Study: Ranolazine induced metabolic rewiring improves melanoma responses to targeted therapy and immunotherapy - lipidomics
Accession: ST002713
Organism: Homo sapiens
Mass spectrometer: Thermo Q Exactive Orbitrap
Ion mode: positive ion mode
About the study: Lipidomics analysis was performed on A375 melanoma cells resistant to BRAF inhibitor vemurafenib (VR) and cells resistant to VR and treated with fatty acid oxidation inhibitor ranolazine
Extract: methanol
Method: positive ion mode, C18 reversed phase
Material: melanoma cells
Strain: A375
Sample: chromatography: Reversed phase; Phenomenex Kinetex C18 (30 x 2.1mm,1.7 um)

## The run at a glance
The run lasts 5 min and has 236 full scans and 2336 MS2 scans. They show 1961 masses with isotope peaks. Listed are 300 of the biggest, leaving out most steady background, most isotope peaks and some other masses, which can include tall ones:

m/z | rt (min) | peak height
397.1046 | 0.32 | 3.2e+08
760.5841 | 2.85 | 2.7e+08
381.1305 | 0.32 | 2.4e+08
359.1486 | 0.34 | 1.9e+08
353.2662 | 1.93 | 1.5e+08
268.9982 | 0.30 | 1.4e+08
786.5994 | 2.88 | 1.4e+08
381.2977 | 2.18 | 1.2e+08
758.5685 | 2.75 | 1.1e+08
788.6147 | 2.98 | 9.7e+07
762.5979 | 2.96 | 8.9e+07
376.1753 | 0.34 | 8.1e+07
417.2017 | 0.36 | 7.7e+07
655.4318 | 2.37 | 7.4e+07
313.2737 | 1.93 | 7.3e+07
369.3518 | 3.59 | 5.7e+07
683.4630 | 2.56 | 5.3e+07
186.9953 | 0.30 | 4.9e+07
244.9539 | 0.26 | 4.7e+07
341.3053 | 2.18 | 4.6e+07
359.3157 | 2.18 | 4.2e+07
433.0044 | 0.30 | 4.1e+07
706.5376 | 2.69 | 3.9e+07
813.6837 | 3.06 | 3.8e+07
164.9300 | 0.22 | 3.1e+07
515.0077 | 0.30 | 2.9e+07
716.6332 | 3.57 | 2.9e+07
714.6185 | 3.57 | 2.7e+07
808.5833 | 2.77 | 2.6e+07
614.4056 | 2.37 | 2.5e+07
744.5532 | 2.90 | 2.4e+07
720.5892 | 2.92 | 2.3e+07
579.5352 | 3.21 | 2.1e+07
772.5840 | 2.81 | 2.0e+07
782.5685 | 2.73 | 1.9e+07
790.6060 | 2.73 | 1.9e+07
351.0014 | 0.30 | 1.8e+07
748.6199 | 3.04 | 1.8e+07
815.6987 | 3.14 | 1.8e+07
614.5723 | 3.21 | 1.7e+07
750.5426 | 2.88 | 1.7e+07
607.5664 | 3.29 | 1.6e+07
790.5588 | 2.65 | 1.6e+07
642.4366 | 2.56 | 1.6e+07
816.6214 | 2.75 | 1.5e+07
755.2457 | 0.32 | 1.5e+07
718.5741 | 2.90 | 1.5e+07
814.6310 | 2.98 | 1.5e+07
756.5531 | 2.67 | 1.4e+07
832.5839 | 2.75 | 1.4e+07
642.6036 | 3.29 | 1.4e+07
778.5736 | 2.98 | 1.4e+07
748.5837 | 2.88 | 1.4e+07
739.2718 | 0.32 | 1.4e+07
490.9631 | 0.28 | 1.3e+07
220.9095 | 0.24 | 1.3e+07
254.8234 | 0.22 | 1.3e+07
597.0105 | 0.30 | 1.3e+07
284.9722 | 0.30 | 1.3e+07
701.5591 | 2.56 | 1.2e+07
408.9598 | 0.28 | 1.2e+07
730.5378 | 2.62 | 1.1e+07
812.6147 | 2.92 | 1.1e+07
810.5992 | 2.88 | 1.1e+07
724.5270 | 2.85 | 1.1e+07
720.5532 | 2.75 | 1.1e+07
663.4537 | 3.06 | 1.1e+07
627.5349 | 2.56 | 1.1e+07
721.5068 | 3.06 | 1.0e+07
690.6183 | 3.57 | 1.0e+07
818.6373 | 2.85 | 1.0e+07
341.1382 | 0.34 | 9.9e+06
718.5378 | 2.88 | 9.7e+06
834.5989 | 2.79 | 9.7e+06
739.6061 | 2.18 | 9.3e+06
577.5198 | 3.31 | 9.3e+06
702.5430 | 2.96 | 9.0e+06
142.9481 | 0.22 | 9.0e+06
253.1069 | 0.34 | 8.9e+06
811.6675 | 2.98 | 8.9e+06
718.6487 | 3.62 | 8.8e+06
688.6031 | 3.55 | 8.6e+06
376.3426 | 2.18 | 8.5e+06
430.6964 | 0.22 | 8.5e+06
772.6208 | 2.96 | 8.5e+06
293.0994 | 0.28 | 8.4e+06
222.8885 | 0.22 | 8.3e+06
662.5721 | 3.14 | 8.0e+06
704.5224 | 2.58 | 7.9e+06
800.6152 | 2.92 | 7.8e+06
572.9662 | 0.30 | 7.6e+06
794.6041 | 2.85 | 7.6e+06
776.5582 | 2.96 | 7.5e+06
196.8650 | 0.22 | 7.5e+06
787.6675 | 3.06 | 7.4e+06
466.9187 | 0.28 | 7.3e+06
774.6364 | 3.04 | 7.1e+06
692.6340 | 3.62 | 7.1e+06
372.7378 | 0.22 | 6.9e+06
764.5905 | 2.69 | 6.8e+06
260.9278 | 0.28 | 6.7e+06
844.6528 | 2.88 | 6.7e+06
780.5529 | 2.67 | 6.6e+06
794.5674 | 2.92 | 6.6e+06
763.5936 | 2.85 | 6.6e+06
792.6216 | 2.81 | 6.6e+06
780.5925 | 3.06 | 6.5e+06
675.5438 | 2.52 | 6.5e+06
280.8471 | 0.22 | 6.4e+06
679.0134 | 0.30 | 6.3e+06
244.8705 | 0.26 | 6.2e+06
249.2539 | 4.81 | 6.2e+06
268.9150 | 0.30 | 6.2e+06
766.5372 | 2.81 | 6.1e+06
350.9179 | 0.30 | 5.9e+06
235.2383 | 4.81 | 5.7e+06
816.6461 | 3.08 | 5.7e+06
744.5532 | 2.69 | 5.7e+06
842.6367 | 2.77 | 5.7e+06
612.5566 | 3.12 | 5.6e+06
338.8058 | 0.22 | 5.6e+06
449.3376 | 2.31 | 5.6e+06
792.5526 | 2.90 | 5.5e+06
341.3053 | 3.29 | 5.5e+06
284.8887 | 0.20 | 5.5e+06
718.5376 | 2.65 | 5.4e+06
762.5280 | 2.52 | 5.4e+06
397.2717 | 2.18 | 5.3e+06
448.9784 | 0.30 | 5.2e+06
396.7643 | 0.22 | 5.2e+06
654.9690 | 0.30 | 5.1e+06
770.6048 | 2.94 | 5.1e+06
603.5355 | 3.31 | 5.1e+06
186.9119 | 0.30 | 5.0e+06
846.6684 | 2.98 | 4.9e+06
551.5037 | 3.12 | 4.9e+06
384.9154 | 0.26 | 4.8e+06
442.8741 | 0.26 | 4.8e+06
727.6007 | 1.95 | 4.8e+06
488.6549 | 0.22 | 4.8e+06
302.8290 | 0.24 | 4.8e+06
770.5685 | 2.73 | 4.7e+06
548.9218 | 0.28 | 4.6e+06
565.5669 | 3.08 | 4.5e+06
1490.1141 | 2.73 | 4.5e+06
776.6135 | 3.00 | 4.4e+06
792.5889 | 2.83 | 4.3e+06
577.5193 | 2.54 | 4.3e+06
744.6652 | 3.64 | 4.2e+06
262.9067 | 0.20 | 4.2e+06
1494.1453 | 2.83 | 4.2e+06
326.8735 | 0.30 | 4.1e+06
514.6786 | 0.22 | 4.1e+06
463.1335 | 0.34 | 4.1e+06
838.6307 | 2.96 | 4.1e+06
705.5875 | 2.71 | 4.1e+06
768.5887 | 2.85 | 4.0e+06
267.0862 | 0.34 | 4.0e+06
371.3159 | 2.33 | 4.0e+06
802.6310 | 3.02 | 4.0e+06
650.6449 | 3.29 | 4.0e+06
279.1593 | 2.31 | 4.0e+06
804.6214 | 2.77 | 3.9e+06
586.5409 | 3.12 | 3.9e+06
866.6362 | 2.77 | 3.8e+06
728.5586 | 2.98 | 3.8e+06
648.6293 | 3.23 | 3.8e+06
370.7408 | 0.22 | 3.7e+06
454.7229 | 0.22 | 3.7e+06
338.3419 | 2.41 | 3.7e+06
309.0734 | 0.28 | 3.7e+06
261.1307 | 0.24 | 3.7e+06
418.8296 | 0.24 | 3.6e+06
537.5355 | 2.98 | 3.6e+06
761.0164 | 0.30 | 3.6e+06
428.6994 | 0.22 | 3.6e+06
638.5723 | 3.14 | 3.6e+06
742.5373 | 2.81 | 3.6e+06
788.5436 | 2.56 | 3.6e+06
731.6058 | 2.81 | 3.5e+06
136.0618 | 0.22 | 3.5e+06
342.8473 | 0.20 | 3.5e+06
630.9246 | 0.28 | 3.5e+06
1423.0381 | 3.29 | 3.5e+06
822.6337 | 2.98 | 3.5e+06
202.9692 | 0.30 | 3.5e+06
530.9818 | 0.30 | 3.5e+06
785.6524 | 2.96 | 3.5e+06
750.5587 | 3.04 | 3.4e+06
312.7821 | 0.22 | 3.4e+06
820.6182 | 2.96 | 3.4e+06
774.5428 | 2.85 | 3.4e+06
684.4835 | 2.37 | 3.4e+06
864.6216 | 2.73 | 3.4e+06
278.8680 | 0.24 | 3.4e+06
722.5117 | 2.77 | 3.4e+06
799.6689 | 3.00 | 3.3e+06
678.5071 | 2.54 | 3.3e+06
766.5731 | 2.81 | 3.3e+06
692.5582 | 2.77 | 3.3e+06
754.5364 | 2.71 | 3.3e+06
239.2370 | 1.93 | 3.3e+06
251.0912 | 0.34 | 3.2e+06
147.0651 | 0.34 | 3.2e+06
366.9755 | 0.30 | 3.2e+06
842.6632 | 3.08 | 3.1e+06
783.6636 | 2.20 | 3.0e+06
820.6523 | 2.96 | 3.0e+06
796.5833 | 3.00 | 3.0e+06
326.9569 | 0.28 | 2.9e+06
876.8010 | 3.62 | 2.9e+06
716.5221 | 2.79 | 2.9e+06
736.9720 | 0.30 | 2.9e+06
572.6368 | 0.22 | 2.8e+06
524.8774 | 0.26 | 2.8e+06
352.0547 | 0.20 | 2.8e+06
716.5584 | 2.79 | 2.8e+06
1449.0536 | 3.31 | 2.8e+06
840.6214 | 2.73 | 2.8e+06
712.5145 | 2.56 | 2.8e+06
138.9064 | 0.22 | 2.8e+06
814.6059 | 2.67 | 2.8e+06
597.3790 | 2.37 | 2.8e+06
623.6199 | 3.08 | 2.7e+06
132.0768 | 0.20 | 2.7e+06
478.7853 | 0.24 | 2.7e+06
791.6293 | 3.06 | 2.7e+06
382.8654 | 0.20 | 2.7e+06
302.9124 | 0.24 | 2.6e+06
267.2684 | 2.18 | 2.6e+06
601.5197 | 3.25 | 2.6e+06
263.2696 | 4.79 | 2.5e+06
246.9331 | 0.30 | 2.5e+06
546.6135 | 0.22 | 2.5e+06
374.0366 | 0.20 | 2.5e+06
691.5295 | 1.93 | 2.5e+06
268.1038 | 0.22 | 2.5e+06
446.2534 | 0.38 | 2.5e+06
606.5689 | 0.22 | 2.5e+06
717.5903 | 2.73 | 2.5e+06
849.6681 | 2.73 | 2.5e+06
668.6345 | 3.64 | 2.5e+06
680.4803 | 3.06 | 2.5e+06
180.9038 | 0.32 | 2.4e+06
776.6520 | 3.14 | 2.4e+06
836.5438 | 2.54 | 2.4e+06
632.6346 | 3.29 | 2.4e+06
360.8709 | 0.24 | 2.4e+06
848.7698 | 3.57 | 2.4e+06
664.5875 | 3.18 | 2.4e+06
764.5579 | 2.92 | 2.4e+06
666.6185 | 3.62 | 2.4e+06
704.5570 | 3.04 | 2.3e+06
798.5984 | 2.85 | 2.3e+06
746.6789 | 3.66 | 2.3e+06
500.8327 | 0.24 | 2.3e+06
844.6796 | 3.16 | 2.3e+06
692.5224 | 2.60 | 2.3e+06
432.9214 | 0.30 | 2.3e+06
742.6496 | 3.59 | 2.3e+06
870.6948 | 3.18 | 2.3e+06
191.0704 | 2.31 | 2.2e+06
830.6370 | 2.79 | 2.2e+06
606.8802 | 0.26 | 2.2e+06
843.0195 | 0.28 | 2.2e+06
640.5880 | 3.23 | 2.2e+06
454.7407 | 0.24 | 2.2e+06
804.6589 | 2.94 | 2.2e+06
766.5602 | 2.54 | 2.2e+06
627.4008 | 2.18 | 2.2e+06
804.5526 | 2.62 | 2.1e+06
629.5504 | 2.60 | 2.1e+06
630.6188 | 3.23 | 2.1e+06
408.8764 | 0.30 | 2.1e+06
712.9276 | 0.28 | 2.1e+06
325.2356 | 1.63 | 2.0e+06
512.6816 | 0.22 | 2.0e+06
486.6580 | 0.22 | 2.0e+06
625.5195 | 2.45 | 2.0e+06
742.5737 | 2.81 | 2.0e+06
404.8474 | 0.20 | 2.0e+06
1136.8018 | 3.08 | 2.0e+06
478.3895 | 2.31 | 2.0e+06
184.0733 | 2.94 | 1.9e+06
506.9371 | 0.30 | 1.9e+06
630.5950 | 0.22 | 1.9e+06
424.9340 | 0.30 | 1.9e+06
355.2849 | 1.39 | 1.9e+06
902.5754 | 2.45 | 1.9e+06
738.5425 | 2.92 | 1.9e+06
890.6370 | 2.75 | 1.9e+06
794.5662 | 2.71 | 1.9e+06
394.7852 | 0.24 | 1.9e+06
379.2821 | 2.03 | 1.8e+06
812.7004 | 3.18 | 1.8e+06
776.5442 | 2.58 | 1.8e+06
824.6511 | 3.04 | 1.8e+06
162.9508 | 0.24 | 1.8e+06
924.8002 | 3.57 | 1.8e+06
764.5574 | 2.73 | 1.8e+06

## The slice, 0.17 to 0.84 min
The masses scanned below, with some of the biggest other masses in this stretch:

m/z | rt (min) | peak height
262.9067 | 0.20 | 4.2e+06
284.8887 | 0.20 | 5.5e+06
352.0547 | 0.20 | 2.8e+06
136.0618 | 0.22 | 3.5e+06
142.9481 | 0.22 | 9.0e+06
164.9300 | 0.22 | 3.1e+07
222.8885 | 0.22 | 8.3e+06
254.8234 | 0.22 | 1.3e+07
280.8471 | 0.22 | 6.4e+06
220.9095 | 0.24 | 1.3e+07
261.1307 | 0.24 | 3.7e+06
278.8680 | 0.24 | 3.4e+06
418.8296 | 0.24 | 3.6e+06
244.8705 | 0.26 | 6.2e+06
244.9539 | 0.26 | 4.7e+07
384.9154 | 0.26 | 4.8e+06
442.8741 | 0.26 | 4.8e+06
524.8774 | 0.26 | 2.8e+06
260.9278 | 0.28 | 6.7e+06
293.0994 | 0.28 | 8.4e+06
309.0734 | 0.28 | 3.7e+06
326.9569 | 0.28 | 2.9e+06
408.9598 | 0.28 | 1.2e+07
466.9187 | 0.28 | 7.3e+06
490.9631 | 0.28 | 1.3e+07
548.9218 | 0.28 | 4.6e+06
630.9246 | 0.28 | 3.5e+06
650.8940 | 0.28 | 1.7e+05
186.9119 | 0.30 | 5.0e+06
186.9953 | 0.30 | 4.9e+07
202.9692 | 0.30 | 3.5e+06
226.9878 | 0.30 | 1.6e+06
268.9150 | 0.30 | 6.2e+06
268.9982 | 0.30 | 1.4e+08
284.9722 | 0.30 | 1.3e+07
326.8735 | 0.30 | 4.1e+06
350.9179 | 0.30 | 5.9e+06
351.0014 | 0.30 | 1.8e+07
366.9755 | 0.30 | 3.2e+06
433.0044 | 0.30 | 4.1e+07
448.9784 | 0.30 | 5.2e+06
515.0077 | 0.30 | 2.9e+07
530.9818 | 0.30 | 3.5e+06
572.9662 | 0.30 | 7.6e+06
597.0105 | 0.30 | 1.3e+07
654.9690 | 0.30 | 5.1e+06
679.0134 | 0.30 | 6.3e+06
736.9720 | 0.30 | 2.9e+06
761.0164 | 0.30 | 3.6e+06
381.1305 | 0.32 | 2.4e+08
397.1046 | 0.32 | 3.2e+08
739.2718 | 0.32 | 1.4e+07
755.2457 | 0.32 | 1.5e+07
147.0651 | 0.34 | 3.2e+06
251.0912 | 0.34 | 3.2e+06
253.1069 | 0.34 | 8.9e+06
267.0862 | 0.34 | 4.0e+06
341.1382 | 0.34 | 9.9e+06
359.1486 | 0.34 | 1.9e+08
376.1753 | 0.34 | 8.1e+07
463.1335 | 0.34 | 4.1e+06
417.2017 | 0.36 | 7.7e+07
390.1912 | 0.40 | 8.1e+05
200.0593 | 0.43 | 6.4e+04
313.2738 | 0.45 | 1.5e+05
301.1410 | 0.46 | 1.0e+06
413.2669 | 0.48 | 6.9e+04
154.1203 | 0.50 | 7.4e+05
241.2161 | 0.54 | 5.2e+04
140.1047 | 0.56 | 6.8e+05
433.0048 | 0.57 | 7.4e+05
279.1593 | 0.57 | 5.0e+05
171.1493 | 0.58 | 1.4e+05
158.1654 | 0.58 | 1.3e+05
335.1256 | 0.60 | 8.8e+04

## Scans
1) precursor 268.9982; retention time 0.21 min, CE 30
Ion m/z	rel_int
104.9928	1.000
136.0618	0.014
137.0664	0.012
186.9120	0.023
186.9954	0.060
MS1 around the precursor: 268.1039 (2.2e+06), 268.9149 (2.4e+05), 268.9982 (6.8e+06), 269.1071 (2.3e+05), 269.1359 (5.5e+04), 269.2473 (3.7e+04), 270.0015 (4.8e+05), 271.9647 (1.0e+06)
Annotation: Reads as salt cluster ion (C6H9O6Na4+).

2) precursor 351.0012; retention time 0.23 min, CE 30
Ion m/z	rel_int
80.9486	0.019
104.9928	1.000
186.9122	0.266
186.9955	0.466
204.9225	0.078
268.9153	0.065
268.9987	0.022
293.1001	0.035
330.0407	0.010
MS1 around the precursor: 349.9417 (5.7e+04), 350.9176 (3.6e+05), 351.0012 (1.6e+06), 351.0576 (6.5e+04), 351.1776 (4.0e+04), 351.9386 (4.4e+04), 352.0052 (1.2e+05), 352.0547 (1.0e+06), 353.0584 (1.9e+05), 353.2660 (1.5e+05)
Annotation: Reads as salt cluster ion (C8H12O8Na5+).

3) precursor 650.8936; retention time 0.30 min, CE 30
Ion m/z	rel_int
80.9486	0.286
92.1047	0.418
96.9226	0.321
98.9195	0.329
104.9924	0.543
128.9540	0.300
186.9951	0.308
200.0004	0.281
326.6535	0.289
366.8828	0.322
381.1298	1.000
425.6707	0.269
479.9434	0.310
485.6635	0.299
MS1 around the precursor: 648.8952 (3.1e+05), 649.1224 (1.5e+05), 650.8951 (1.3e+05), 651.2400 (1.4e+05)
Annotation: Reads as inorganic or metal-containing ion. The spectrum may be mixed.

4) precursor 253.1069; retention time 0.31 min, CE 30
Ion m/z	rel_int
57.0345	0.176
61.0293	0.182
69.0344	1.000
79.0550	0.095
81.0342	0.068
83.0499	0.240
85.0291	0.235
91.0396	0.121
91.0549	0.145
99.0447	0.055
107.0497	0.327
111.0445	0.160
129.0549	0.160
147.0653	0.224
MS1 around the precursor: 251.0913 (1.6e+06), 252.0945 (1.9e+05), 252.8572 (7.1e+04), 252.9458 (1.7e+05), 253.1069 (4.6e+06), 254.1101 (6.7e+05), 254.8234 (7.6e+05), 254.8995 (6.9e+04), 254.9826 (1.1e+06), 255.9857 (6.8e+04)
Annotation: Level 3: related to the [M+H-H2O]+ ion of 4,6-O-Benzylidene-D-glucopyranose, OC1OC2COC(c3ccccc3)OC2C(O)C1O, with +H2 (+2.0157 Da). That gives C13H17O5+. The link is tentative.
Annotated peaks: m/z 129.0549 C6H9O3+ loss of C7H8O2; m/z 111.0445 C6H7O2+ loss of C7H10O3; m/z 107.0497 C7H7O+ loss of C6H10O4; m/z 99.0447 C5H7O2+ loss of C8H10O3; m/z 85.0291 C4H5O2+ loss of C9H12O3; m/z 83.0499 C5H7O+ loss of C8H10O4; m/z 81.0342 C5H5O+ loss of C8H12O4; m/z 79.0550 C6H7+ loss of C7H10O5; m/z 69.0344 C4H5O+ loss of C9H12O4; m/z 57.0345 C3H5O+ loss of C10H12O4

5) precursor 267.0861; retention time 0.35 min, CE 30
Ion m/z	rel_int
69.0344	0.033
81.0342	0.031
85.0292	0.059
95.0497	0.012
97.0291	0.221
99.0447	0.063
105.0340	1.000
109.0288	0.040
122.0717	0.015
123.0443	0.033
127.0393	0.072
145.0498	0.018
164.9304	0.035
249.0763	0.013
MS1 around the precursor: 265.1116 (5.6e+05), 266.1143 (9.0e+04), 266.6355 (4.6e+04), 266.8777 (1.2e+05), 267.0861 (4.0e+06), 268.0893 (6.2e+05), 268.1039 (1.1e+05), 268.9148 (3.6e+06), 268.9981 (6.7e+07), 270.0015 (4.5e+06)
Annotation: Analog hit: 4,6-O-Benzylidene-D-glucopyranose | OC1OC2COC(c3ccccc3)OC2C(O)C1O | [M+H]+ | delta -2.0157 | -H2. So [M+H]+ of C13H14O6. The link is tentative.
Annotated peaks: m/z 249.0763 C13H13O5+ loss of H2O; m/z 145.0498 C6H9O4+ loss of C7H6O2; m/z 127.0393 C6H7O3+ loss of C7H8O3; m/z 105.0340 C7H5O+ loss of C6H10O5; m/z 99.0447 C5H7O2+ loss of C8H8O4; m/z 97.0291 C5H5O2+ loss of C8H10O4; m/z 85.0292 C4H5O2+ loss of C9H10O4; m/z 81.0342 C5H5O+ loss of C8H10O5; m/z 69.0344 C4H5O+ loss of C9H10O5

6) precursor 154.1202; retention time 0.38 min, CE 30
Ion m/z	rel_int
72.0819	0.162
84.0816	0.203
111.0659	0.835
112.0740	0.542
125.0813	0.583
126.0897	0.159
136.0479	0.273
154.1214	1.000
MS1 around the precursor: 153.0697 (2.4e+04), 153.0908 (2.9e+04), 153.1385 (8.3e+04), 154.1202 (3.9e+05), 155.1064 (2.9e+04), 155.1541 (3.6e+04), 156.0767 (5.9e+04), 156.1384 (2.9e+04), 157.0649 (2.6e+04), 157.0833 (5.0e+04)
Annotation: Ion formula probably C7H17NNaO+. This scan alone may not settle the call.
Chance of each structure for C7H17NO [M+Na]+: N,N-diethylpropan-2-amine oxide, CC[N+]([O-])(CC)C(C)C (0.18); N,N-diethylpropan-1-amine oxide, CCC[N+]([O-])(CC)CC (in silico) (0.05); none of these (0.77)
Annotated peaks: m/z 154.1214 C7H17NNaO+ precursor; m/z 126.0897 C5H13NNaO+ loss of C2H4; m/z 112.0740 C4H11NNaO+ loss of C3H6; m/z 84.0816 C5H10N+; m/z 72.0819 C4H10N+ loss of C3H7NaO

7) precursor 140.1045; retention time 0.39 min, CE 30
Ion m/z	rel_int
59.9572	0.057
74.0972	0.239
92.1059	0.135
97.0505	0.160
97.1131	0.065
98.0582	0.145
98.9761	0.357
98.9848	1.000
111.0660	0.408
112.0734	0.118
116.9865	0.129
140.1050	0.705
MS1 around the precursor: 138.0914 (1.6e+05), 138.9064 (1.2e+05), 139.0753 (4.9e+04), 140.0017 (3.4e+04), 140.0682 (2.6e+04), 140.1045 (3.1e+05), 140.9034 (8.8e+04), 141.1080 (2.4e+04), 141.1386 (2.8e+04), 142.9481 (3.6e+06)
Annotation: Losses from the precursor: C2H4 to 112.0734, C3H6 to 98.0582. By mass alone: 74.0972 C4H12N+. Formula: undetermined. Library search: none.

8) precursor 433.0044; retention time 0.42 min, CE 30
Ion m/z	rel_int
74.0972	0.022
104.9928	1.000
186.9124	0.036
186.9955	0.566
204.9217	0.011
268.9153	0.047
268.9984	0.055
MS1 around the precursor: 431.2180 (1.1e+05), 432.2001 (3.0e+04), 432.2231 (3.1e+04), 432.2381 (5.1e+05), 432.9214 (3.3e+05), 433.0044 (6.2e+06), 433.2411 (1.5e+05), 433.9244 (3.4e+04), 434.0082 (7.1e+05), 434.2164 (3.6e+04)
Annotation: Reads as salt cluster ion (C10H15O10Na6+).

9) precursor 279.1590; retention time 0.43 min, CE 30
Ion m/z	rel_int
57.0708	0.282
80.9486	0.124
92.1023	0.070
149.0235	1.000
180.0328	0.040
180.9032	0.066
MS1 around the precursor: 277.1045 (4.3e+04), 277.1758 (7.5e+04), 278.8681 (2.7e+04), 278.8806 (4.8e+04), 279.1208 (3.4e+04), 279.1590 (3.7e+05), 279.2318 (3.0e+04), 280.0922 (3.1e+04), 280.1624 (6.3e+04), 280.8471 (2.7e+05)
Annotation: Tentative formulas, best first: C16H23O4+ 0.70. The first would be C16H22O4 as [M+H]+. If C16H23O4+: peaks explained: 149.0235 C8H5O3+, 57.0708 C4H9+. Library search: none.

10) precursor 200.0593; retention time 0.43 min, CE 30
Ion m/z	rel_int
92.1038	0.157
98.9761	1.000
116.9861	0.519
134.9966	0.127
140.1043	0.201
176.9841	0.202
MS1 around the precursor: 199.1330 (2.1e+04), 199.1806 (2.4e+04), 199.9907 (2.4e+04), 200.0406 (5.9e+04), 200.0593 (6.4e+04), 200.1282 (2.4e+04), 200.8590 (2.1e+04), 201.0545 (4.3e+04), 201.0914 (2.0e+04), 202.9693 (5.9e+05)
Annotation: Reads as calcium adduct ion (CaC7H14NO3+). The spectrum may be mixed.

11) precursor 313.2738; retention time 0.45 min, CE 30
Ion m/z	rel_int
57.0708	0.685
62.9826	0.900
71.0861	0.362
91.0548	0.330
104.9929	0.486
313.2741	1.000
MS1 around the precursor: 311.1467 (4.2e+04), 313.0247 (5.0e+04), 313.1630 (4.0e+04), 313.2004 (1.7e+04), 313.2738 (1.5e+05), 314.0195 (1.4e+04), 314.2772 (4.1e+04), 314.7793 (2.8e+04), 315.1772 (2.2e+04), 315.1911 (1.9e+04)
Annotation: Ion formula probably C19H37O3+.

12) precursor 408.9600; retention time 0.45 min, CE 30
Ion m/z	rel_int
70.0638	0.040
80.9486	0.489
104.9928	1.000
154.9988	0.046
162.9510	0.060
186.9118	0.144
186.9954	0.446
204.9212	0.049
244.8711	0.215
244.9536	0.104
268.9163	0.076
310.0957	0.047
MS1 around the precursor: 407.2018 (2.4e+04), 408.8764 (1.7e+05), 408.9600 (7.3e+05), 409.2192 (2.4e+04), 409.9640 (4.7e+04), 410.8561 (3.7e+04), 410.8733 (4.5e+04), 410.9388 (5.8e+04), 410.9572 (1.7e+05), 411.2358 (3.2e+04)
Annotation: Reads as salt cluster ion (C8H12O8ClNa6+).

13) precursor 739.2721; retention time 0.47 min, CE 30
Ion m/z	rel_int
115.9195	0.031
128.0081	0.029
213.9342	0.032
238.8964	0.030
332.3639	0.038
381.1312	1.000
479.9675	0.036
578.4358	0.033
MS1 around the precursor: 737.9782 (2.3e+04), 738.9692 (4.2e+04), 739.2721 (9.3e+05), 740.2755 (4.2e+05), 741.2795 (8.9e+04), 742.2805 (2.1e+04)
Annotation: Ion formula probably C40H44NaO12+. This scan alone may not settle the call.
Annotated peaks: m/z 381.1312 C29H17O+

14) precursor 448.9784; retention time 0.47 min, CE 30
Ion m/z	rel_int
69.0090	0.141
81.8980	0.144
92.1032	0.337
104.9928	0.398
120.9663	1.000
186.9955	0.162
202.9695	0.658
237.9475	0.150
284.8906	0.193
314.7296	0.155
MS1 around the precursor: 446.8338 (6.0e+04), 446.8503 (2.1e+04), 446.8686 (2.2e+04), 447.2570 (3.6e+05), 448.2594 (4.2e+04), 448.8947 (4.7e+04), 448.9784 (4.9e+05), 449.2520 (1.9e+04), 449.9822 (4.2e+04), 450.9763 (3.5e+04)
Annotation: Reads as inorganic or metal-containing ion.

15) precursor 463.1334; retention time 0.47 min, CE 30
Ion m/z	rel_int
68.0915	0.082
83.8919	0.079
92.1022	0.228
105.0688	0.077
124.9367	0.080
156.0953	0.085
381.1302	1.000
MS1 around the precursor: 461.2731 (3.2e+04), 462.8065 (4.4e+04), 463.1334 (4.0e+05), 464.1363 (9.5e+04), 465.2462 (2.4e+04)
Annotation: Tentative formulas, best first: C24H26FKN2O2P+ 0.12. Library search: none.

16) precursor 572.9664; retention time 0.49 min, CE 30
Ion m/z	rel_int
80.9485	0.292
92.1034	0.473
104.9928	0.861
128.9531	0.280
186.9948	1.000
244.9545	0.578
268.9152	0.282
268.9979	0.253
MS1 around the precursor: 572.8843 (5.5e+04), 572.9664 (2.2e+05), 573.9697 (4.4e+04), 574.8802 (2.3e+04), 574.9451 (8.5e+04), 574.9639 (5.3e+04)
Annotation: Reads as salt cluster ion (C12H18O12ClNa8+).

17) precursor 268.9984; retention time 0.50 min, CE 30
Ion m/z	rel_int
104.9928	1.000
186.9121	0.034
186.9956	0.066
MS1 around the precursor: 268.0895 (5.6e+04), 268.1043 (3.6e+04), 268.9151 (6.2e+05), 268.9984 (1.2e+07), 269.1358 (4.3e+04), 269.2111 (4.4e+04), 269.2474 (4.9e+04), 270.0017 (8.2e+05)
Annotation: Reads as salt cluster ion (C6H9O6Na4+).

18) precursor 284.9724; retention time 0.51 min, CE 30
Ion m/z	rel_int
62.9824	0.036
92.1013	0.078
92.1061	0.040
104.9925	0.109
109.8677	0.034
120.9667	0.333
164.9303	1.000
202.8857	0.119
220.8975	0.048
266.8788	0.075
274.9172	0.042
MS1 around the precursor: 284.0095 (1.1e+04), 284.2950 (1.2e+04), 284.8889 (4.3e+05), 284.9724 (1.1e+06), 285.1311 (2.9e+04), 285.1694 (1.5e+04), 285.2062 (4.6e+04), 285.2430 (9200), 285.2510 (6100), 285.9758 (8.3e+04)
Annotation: Reads as inorganic or metal-containing ion.

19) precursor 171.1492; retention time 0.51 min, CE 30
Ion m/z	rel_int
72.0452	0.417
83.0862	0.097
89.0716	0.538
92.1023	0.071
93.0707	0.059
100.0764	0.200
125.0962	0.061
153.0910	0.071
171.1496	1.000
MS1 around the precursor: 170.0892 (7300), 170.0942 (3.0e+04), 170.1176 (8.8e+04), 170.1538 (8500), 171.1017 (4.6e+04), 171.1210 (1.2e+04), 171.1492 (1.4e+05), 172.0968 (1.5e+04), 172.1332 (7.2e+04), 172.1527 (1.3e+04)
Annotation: [M+H]+ of C9H18N2O; a weak lead is 3-Cyclohexyl-1,1-dimethylurea, CN(C)C(=O)NC1CCCCC1 or something close to it.
Chance of each structure for C9H18N2O [M+H]+: 3-Cyclohexyl-1,1-dimethylurea, CN(C)C(=O)NC1CCCCC1 (0.43); none of these (0.57)
Annotated peaks: m/z 171.1496 C9H19N2O+ precursor; m/z 125.0962 C8H13O+ loss of CH6N2; m/z 100.0764 C5H10NO+ loss of C4H9N; m/z 93.0707 C7H9+; m/z 89.0716 C3H9N2O+ loss of C6H10; m/z 83.0862 C6H11+ loss of C3H8N2O; m/z 72.0452 C3H6NO+ loss of C6H13N

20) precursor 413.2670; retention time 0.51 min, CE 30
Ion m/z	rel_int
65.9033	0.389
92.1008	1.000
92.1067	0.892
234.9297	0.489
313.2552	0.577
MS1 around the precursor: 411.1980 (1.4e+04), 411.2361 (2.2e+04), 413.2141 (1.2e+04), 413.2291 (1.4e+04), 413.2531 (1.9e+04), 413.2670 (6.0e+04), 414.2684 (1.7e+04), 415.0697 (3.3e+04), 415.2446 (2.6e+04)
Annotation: Ion formula probably C24H38NaO4+. Some main peaks are unassigned, so the spectrum may be mixed.

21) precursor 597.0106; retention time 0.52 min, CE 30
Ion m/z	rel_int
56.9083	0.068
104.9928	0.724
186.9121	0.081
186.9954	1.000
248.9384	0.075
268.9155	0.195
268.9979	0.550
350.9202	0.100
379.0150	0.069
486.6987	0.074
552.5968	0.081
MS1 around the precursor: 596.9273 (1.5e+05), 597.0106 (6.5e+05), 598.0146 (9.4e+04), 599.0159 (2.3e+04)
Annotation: Reads as salt cluster ion (C14H21O14Na8+).

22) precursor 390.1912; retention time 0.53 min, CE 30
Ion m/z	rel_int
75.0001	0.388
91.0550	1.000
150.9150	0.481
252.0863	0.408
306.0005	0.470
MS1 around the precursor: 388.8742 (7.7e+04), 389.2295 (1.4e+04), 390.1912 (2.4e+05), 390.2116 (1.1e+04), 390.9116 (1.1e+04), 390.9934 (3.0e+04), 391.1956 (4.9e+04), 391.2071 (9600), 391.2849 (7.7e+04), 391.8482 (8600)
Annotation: Ion formula probably C21H28NO6+.

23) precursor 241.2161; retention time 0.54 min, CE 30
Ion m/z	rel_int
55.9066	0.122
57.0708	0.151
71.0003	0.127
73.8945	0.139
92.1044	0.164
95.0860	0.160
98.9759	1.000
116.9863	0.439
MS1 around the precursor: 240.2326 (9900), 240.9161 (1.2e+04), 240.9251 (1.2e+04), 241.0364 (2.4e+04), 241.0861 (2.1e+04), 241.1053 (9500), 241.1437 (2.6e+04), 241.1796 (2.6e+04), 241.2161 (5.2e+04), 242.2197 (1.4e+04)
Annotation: By mass alone: 95.0860 C7H11+, 57.0708 C4H9+. Formula: undetermined. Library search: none. The spectrum may be mixed.

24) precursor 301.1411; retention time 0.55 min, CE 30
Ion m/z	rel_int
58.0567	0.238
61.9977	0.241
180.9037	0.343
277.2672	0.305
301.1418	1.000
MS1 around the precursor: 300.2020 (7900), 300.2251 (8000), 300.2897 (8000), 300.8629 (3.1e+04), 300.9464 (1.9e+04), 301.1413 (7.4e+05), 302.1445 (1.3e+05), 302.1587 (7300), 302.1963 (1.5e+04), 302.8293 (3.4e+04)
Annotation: Ion formula probably C16H22NaO4+. Some main peaks are unassigned, so the spectrum may be mixed.

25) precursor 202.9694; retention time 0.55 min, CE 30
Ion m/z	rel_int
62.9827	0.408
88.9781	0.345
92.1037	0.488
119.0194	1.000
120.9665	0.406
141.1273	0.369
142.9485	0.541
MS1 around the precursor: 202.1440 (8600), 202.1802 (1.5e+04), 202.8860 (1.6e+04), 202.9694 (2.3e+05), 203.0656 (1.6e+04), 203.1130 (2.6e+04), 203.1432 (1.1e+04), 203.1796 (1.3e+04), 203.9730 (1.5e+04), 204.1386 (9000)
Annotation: Reads as inorganic or metal-containing ion.

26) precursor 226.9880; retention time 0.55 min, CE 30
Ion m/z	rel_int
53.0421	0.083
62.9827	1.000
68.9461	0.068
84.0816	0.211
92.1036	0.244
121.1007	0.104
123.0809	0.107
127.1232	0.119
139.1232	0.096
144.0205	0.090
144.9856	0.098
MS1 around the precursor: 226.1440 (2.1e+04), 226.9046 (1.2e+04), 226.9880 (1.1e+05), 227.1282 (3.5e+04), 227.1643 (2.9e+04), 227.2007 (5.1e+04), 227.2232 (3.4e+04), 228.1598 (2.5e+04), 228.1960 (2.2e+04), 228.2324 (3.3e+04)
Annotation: Reads as salt cluster ion (C4H7O5Na4+). The spectrum may be mixed.

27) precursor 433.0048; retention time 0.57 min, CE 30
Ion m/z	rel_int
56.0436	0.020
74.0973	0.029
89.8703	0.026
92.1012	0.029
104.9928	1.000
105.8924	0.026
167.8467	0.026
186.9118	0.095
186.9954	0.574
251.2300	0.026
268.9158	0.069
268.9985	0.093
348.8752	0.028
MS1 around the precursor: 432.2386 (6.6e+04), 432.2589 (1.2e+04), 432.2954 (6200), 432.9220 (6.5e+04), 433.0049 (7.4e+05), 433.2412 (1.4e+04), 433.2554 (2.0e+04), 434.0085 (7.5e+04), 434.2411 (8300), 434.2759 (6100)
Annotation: Reads as salt cluster ion (C10H15O10Na6+).

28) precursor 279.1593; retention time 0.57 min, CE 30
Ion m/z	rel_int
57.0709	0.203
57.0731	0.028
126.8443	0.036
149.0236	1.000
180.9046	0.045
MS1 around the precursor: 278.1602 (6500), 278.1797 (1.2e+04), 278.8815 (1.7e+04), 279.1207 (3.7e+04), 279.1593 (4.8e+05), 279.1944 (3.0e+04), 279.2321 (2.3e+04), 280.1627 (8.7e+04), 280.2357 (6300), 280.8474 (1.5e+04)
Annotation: Likely formula C16H22O4 ([M+H]+, ion C16H23O4+). Likely class: Benzene and substituted derivatives.
Annotated peaks: m/z 149.0236 C8H5O3+ loss of C8H18O; m/z 57.0709 C4H9+

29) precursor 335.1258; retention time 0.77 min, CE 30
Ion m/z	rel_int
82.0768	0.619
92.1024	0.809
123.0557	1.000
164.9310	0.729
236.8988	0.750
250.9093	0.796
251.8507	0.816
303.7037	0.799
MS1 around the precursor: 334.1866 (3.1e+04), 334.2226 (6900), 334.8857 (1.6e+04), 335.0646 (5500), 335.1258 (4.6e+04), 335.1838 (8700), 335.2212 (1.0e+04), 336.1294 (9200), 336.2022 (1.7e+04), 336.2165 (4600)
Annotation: The ion is C19H20NaO4+. This ion alone may not settle the call. Some main peaks are unassigned, so the spectrum may be mixed. The spectrum may be mixed.

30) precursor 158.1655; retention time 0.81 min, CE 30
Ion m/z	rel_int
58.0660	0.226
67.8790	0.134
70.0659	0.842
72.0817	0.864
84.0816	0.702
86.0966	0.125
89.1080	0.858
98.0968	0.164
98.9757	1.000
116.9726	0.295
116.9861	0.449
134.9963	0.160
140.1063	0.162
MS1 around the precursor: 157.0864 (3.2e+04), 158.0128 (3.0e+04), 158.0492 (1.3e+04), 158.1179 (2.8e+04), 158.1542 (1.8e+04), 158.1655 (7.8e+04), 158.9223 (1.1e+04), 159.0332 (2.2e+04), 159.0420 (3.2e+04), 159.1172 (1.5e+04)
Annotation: Likely formula C8H19N3 ([M+H]+, ion C8H20N3+). The spectrum may be mixed.
Chance of each structure for C8H19N3 [M+H]+: N'-[3-(aziridin-1-yl)propyl]propane-1,3-diamine, NCCCNCCCN1CC1 (0.20); NCC=CCNCCCCN (in silico) (0.12); none of these (0.68)
Annotated peaks: m/z 98.0968 C6H12N+ loss of C2H8N2; m/z 89.1080 C4H13N2+ loss of C4H7N; m/z 86.0966 C5H12N+ loss of C3H8N2; m/z 84.0816 C5H10N+ loss of C3H10N2; m/z 72.0817 C4H10N+ loss of C4H10N2; m/z 70.0659 C4H8N+ loss of C4H12N2; m/z 58.0660 C3H8N+ loss of C5H12N2

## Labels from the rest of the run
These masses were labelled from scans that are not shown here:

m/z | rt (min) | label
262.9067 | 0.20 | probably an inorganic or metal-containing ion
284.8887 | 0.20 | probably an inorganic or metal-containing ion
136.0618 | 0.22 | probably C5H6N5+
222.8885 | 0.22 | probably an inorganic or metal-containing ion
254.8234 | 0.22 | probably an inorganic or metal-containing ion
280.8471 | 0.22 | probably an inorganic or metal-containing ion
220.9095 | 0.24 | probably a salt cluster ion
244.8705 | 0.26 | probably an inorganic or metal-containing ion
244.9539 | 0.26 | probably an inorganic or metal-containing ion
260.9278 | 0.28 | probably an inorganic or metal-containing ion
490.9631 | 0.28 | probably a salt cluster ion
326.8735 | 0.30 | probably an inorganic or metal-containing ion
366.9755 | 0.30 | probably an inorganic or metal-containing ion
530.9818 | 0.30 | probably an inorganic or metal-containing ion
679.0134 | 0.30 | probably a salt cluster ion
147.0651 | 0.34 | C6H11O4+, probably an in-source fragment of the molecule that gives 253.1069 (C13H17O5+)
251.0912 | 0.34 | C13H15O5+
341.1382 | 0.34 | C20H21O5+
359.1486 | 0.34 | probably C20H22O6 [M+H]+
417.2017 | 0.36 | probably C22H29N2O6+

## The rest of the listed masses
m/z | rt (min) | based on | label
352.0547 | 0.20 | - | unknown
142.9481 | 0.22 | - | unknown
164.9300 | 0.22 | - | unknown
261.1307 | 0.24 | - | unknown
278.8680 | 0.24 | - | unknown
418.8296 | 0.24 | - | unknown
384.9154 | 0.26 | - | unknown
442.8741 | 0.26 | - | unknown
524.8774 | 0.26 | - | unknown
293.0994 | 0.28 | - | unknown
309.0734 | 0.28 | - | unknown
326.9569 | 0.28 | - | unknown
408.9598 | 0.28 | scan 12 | probably a salt cluster ion
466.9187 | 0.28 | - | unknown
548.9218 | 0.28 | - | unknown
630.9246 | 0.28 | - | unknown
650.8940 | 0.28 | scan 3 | probably an inorganic or metal-containing ion
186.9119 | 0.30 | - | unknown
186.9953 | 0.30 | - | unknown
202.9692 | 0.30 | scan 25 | probably an inorganic or metal-containing ion
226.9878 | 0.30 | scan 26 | probably a salt cluster ion
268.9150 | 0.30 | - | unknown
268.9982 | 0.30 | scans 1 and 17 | probably a salt cluster ion
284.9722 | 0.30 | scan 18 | probably an inorganic or metal-containing ion
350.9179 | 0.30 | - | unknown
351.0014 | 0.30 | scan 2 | probably a salt cluster ion
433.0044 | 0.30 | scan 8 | probably a salt cluster ion
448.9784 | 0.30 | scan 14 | probably an inorganic or metal-containing ion
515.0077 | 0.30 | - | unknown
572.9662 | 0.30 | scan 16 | probably a salt cluster ion
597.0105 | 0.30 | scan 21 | probably a salt cluster ion
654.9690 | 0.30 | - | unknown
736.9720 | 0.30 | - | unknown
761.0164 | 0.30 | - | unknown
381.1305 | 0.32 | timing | probably [M+Na]+ of the molecule that gives 359.1486 (C20H22O6)
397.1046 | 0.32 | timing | probably [M+K]+ of the molecule that gives 359.1486 (C20H22O6)
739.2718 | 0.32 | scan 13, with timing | probably [2M+Na]+ of the molecule that gives 359.1486 (C20H22O6)
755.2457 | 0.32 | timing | probably [2M+K]+ of the molecule that gives 359.1486 (C20H22O6)
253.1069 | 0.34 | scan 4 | C13H17O5+
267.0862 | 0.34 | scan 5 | probably C13H14O6 [M+H]+
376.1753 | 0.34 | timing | probably [M+NH4]+ of the molecule that gives 359.1486 (C20H22O6)
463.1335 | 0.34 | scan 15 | unknown
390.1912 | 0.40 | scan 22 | tentatively C21H28NO6+
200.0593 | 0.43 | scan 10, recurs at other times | probably a calcium adduct ion (perhaps background, or a peak's tail)
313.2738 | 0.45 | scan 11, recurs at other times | tentatively C19H37O3+ (perhaps background, or a peak's tail)
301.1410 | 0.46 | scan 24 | tentatively C16H22NaO4+ (the spectrum may be mixed)
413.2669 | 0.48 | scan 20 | tentatively C24H38NaO4+ (the spectrum may be mixed)
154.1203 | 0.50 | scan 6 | tentatively C7H17NNaO+
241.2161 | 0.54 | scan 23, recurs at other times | unknown (perhaps background, or a peak's tail)
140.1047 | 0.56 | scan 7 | unknown
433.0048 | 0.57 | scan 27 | probably a salt cluster ion
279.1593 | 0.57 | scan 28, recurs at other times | probably C16H22O4 [M+H]+ (perhaps background, or a peak's tail)
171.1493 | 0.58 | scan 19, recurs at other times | tentatively 3-Cyclohexyl-1,1-dimethylurea or an isomer, C9H18N2O [M+H]+ (perhaps background, or a peak's tail)
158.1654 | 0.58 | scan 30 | probably C8H19N3 [M+H]+ (the spectrum may be mixed)
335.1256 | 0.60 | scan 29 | probably C19H20NaO4+ (the spectrum may be mixed)

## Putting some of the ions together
- At 0.34 min, 6 masses probably come from one molecule, C20H22O6: 359.1486 [M+H]+, 381.1305 [M+Na]+, 376.1753 [M+NH4]+, 397.1046 [M+K]+, 739.2718 [2M+Na]+ and 755.2457 [2M+K]+.